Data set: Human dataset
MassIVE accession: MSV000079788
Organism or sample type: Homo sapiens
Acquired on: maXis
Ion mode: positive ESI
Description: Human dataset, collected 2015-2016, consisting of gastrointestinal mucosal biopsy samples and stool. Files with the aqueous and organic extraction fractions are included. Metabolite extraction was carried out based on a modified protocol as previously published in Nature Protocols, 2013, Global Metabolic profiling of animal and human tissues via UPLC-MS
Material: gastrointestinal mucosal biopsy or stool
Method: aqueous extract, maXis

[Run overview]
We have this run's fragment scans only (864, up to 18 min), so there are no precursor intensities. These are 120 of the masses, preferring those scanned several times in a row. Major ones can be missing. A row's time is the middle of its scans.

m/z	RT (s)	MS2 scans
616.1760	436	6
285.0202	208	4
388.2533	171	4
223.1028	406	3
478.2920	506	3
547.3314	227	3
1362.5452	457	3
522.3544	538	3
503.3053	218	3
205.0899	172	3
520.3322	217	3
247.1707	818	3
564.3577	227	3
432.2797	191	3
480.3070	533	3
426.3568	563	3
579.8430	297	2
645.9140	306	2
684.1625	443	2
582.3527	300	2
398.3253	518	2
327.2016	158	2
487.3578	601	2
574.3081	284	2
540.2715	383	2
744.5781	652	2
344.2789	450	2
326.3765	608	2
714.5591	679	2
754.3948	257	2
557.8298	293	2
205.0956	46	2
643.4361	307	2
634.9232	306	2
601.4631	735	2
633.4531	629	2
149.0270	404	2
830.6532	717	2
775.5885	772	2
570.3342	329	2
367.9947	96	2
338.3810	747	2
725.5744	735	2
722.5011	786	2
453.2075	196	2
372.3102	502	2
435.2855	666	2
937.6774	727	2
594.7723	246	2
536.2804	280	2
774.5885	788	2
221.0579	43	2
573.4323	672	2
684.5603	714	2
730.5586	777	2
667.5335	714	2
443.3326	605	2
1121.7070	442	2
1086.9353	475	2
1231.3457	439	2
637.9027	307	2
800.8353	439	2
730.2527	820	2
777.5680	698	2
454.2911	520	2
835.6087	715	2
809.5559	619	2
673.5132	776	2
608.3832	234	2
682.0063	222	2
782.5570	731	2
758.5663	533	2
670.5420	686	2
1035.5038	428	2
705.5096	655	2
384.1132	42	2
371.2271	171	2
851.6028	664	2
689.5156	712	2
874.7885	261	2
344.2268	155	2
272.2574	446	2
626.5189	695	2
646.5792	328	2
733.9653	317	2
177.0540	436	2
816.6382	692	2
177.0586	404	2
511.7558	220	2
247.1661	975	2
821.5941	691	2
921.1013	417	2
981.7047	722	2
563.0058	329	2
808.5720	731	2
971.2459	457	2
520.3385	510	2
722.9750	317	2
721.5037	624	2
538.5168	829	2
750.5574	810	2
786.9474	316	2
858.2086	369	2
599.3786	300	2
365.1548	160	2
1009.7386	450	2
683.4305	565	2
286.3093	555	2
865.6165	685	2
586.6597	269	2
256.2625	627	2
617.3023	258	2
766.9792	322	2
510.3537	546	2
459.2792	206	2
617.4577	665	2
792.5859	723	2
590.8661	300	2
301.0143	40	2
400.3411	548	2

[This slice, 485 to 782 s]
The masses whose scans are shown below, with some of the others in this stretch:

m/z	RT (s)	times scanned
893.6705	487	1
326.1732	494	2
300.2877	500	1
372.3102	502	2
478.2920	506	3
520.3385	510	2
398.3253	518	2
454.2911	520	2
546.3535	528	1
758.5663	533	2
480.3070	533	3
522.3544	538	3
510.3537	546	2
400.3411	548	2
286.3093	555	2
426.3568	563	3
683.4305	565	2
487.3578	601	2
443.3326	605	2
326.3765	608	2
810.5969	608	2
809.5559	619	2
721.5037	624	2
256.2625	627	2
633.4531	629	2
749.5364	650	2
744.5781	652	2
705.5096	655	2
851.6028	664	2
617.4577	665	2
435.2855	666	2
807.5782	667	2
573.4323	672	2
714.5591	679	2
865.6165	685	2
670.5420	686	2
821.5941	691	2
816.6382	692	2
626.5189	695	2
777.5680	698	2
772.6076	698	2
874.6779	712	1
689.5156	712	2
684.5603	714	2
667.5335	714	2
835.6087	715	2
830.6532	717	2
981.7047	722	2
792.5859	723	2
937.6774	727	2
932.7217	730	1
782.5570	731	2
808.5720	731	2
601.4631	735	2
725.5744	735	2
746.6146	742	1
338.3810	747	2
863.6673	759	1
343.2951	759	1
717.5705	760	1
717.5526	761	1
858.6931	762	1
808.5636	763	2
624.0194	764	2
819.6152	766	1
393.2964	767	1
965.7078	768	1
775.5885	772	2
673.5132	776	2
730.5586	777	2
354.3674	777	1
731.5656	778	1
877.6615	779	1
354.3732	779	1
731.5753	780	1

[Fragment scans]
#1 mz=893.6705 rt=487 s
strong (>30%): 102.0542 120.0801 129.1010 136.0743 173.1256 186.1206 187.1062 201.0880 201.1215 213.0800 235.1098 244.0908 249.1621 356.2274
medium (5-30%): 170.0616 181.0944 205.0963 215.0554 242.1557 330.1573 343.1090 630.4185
Low-mass fragments fit 120.0801 C8H10N+, 102.0542 C4H8NO2+. Formula: undetermined. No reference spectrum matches.

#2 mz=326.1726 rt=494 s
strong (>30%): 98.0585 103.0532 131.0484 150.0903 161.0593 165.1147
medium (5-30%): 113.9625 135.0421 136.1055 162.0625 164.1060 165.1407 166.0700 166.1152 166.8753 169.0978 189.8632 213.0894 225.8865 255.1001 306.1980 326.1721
Ion C20H24NO3+, likely [M+H]+ of C20H23NO3; structure open. A better scan would help confirm this.
Candidates for C20H23NO3 [M+H]+, with the chance of each: 32% CCOC(CNC(=O)C=Cc1ccccc1)c1ccc(OC)cc1; 68% other
Peak assignments: 326.1721 = C20H24NO3+ precursor; 255.1001 = C16H15O3+ loss of C4H9N; 213.0894 = C14H13O2+; 164.1060 = C10H14NO+; 161.0593 = C10H9O2+; 150.0903 = C9H12NO+; 131.0484 = C9H7O+; 103.0532 = C8H7+; 98.0585 = C5H8NO+

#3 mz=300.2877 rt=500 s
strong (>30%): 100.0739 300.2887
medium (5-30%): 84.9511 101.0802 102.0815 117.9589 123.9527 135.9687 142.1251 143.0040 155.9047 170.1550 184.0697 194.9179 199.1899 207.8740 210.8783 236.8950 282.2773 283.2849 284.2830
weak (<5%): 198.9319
Ion C18H38NO2+, likely [M+H]+ of C18H37NO2; structure open. Much of the strong signal is not assigned to this ion.

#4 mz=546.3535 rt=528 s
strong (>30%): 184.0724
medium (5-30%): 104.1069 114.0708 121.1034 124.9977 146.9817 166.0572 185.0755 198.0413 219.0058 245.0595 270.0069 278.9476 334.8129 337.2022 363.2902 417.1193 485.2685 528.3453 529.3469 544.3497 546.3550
Ion C28H53NO7P+, likely [M+H]+ of C28H52NO7P; structure open. Likely class: Glycerophospholipids.
Peak assignments: 528.3453 = C28H51NO6P+ loss of H2O; 363.2902 = C23H39O3+; 184.0724 = C5H15NO4P+; 104.1069 = C5H14NO+

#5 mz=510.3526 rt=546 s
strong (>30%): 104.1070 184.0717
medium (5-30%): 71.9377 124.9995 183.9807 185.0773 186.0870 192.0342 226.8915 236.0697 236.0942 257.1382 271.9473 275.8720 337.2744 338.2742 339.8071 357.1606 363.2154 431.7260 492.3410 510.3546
LPC 17:0, C25H52NO7P, [M+H]+; lysophosphatidylcholine by its class-specific fragments. Branching and the place of the chain on the backbone are not determined.
Peak assignments: 510.3546 = C25H53NO7P+ precursor; 492.3410 = C25H51NO6P+ loss of H2O; 186.0870 = C5H17NO4P+; 184.0717 = C5H15NO4P+; 124.9995 = C2H6O4P+; 104.1070 = C5H14NO+

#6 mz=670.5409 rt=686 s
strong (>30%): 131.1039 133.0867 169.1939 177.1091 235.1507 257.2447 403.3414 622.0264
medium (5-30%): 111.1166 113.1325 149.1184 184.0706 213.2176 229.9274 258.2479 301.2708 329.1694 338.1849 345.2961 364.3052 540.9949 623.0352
Low-mass fragments fit 169.1939 C12H25+, 113.1325 C8H17+, 111.1166 C8H15+. Formula: undetermined. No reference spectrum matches.

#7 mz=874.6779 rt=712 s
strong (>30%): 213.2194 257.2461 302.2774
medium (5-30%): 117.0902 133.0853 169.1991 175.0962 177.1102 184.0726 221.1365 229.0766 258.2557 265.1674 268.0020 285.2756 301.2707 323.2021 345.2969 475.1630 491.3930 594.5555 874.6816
Formula: undetermined. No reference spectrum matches.

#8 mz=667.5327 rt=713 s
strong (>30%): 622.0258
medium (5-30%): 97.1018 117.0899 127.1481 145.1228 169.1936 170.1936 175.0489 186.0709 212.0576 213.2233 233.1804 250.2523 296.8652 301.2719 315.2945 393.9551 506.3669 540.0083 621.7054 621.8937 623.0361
Low-mass fragments fit 169.1936 C12H25+, 145.1228 C8H17O2+, 127.1481 C9H19+, 97.1018 C7H13+. Formula: undetermined. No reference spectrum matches.

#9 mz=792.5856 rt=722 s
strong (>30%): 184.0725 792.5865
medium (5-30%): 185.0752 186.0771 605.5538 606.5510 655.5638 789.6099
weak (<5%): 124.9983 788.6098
A weak lead: PC O-38:6, C46H82NO7P, [M+H]+. A better scan would help confirm this.
Peak assignments: 792.5865 = C46H83NO7P+ precursor; 655.5638 = C43H75O4+; 184.0725 = C5H15NO4P+; 124.9983 = C2H6O4P+

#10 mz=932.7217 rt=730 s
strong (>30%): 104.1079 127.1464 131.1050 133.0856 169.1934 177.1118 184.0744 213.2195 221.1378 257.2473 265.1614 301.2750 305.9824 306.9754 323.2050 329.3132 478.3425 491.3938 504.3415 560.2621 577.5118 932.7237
Low-mass fragments fit 169.1934 C12H25+, 127.1464 C9H19+, 104.1079 C5H14NO+. Formula: undetermined. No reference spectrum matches.

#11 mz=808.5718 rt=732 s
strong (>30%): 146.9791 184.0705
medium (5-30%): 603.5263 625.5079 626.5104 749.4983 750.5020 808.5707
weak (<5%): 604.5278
Best ion formula, uncertain: C46H81NO8P+. The selected precursor is its M+2 isotope peak.

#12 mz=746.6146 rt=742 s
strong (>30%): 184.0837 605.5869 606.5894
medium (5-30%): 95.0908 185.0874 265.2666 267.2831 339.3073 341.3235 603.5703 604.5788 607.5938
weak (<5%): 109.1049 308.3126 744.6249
Best ion formula, uncertain: C41H85N3O6P+. A better scan would help confirm this.
Peak assignments: 606.5894 = C38H76N3O2+; 184.0837 = C4H15N3O3P+

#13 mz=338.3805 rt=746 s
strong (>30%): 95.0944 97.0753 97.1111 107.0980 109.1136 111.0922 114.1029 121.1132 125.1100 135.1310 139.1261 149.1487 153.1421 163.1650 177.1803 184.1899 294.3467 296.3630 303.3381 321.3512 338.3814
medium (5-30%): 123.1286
Low-mass fragments fit 111.0922 C6H11N2+. Formula: undetermined. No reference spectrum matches.

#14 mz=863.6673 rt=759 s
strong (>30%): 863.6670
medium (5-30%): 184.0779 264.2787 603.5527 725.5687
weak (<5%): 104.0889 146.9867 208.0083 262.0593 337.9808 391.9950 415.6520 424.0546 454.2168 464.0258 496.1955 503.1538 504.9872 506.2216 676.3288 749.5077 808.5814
Formula: undetermined. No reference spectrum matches.

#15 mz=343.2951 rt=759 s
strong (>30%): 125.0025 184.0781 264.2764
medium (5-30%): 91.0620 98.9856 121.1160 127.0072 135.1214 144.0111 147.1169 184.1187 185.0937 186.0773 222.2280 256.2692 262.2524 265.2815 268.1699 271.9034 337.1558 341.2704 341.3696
Best ion formula, uncertain: C22H40NaO+. This ion alone may not settle the call. Much of the strong signal is not assigned to this ion.

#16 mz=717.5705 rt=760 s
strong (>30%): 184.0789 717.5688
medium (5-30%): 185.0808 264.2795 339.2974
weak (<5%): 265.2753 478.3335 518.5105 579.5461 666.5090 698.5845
Best ion formula, uncertain: C40H78NO9+. The selected precursor is its M+1 isotope peak.

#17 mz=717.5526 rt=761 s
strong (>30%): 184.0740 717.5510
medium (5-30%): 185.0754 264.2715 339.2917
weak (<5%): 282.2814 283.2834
A weak lead: SM 34:2;O3, C39H77N2O7P, [M+H]+.

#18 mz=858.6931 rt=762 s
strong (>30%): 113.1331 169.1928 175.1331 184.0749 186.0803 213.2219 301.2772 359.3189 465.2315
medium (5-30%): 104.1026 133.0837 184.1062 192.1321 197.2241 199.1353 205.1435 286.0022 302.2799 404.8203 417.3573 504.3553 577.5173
phosphatidylcholine; PC 41:1; C49H96NO8P; [M+H]+. Only the total of carbons and double bonds is known.
Peak assignments: 577.5173 = C37H69O4+; 417.3573 = C24H49O5+; 213.2219 = C14H29O+; 205.1435 = C10H21O4+; 197.2241 = C14H29+; 184.0749 = C12H10NO+; 175.1331 = C9H19O3+; 113.1331 = C8H17+

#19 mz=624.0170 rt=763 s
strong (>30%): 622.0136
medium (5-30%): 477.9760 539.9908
Likely inorganic or metal-containing ion.

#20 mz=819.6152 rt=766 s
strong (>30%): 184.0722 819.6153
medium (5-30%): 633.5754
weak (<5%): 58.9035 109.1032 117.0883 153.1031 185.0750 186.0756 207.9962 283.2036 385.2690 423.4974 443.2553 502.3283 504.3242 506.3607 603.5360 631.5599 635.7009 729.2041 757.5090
A weak lead: PC 36:2;O, C44H84NO9P, [M+NH4]+. A better scan would help confirm this.
Peak assignments: 819.6153 = C44H88N2O9P+ precursor; 506.3607 = C26H53NO6P+; 504.3242 = C22H51NO9P+; 502.3283 = C26H49NO6P+; 184.0722 = C5H15NO4P+

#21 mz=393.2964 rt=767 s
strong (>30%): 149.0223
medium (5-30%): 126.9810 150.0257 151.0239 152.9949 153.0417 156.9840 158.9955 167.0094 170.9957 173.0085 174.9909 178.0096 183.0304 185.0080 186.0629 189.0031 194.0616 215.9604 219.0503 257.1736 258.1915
Best ion formula, uncertain: C22H42NaO4+. A better scan would help confirm this.

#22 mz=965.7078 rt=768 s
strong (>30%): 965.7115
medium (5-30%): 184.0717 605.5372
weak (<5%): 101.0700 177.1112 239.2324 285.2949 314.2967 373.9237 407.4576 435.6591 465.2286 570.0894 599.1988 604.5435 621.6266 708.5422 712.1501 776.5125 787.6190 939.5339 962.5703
Low-mass fragments fit 101.0700 C4H9N2O+. Formula: undetermined. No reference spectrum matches.

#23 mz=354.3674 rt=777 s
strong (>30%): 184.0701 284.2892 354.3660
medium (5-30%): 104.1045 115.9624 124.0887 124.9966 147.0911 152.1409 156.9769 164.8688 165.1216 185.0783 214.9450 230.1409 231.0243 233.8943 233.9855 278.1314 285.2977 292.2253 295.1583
Formula: undetermined. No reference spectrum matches.

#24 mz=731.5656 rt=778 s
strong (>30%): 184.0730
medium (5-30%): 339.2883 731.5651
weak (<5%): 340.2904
Ranked ion formulas (unconfirmed): C40H80N2O7P+ 0.13. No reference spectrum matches.

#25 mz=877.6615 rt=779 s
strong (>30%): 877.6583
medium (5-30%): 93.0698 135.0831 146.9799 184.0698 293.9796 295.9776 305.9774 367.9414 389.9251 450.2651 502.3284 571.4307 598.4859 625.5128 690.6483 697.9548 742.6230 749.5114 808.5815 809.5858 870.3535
Low-mass fragments fit 93.0698 C7H9+. Formula: undetermined. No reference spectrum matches.

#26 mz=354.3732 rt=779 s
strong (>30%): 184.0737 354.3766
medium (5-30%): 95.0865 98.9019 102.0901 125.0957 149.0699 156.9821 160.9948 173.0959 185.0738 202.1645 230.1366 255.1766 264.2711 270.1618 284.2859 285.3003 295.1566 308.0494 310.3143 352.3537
Low-mass fragments fit 95.0865 C7H11+. Ranked ion formulas (unconfirmed): C23H48NO+ 0.35. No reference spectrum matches.

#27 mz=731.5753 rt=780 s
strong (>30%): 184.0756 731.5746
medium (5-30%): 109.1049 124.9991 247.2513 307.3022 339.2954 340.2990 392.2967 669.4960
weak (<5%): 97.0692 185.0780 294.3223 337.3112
Best ion formula, uncertain: C41H81NO7P+. The selected precursor is its M+1 isotope peak.

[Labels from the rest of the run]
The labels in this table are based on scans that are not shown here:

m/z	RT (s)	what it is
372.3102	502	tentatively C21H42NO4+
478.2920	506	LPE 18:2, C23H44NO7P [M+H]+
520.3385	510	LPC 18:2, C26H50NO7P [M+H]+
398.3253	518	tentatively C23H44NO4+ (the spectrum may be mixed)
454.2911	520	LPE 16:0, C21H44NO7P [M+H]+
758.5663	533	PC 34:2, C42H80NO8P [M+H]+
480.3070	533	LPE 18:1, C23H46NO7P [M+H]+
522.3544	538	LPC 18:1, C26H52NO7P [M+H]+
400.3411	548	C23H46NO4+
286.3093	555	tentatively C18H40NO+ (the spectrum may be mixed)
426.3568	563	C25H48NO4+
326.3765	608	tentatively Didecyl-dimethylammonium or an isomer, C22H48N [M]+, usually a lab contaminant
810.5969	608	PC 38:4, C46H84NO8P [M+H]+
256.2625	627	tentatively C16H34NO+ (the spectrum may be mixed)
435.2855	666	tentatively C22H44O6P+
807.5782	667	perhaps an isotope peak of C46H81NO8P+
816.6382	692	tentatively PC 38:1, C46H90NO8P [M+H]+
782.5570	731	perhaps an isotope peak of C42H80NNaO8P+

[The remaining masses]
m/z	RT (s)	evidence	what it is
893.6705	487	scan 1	no label
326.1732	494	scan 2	probably C20H23NO3 [M+H]+
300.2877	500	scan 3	probably C18H37NO2 [M+H]+ (the spectrum may be mixed)
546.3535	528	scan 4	probably C28H52NO7P [M+H]+
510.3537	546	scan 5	LPC 17:0, C25H52NO7P [M+H]+
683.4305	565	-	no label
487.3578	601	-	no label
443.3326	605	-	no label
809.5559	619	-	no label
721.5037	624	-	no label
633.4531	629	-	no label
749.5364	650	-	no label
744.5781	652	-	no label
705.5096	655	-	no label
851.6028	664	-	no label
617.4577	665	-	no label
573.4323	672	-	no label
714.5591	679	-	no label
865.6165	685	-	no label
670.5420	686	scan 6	no label
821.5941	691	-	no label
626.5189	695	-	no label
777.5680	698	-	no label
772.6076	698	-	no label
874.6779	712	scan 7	no label
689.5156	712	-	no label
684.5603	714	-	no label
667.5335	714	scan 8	no label
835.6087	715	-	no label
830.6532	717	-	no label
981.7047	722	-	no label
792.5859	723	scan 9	tentatively PC O-38:6, C46H82NO7P [M+H]+
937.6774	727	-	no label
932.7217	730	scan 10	no label
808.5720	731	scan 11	perhaps an isotope peak of C46H81NO8P+
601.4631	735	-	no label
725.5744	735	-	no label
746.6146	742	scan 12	tentatively C41H85N3O6P+
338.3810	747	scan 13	no label
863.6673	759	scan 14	no label
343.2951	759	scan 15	tentatively C22H40NaO+ (the spectrum may be mixed)
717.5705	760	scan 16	perhaps an isotope peak of C40H78NO9+
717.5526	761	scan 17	tentatively SM 34:2;O3, C39H77N2O7P [M+H]+
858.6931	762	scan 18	PC 41:1, C49H96NO8P [M+H]+
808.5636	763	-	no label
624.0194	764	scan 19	probably an inorganic or metal-containing ion
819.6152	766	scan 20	tentatively PC 36:2;O, C44H84NO9P [M+NH4]+
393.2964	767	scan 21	tentatively C22H42NaO4+
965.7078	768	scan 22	no label
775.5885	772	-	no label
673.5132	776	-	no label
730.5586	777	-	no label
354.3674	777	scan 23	no label
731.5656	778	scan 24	no label
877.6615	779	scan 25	no label
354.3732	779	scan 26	no label
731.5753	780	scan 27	perhaps an isotope peak of C41H81NO7P+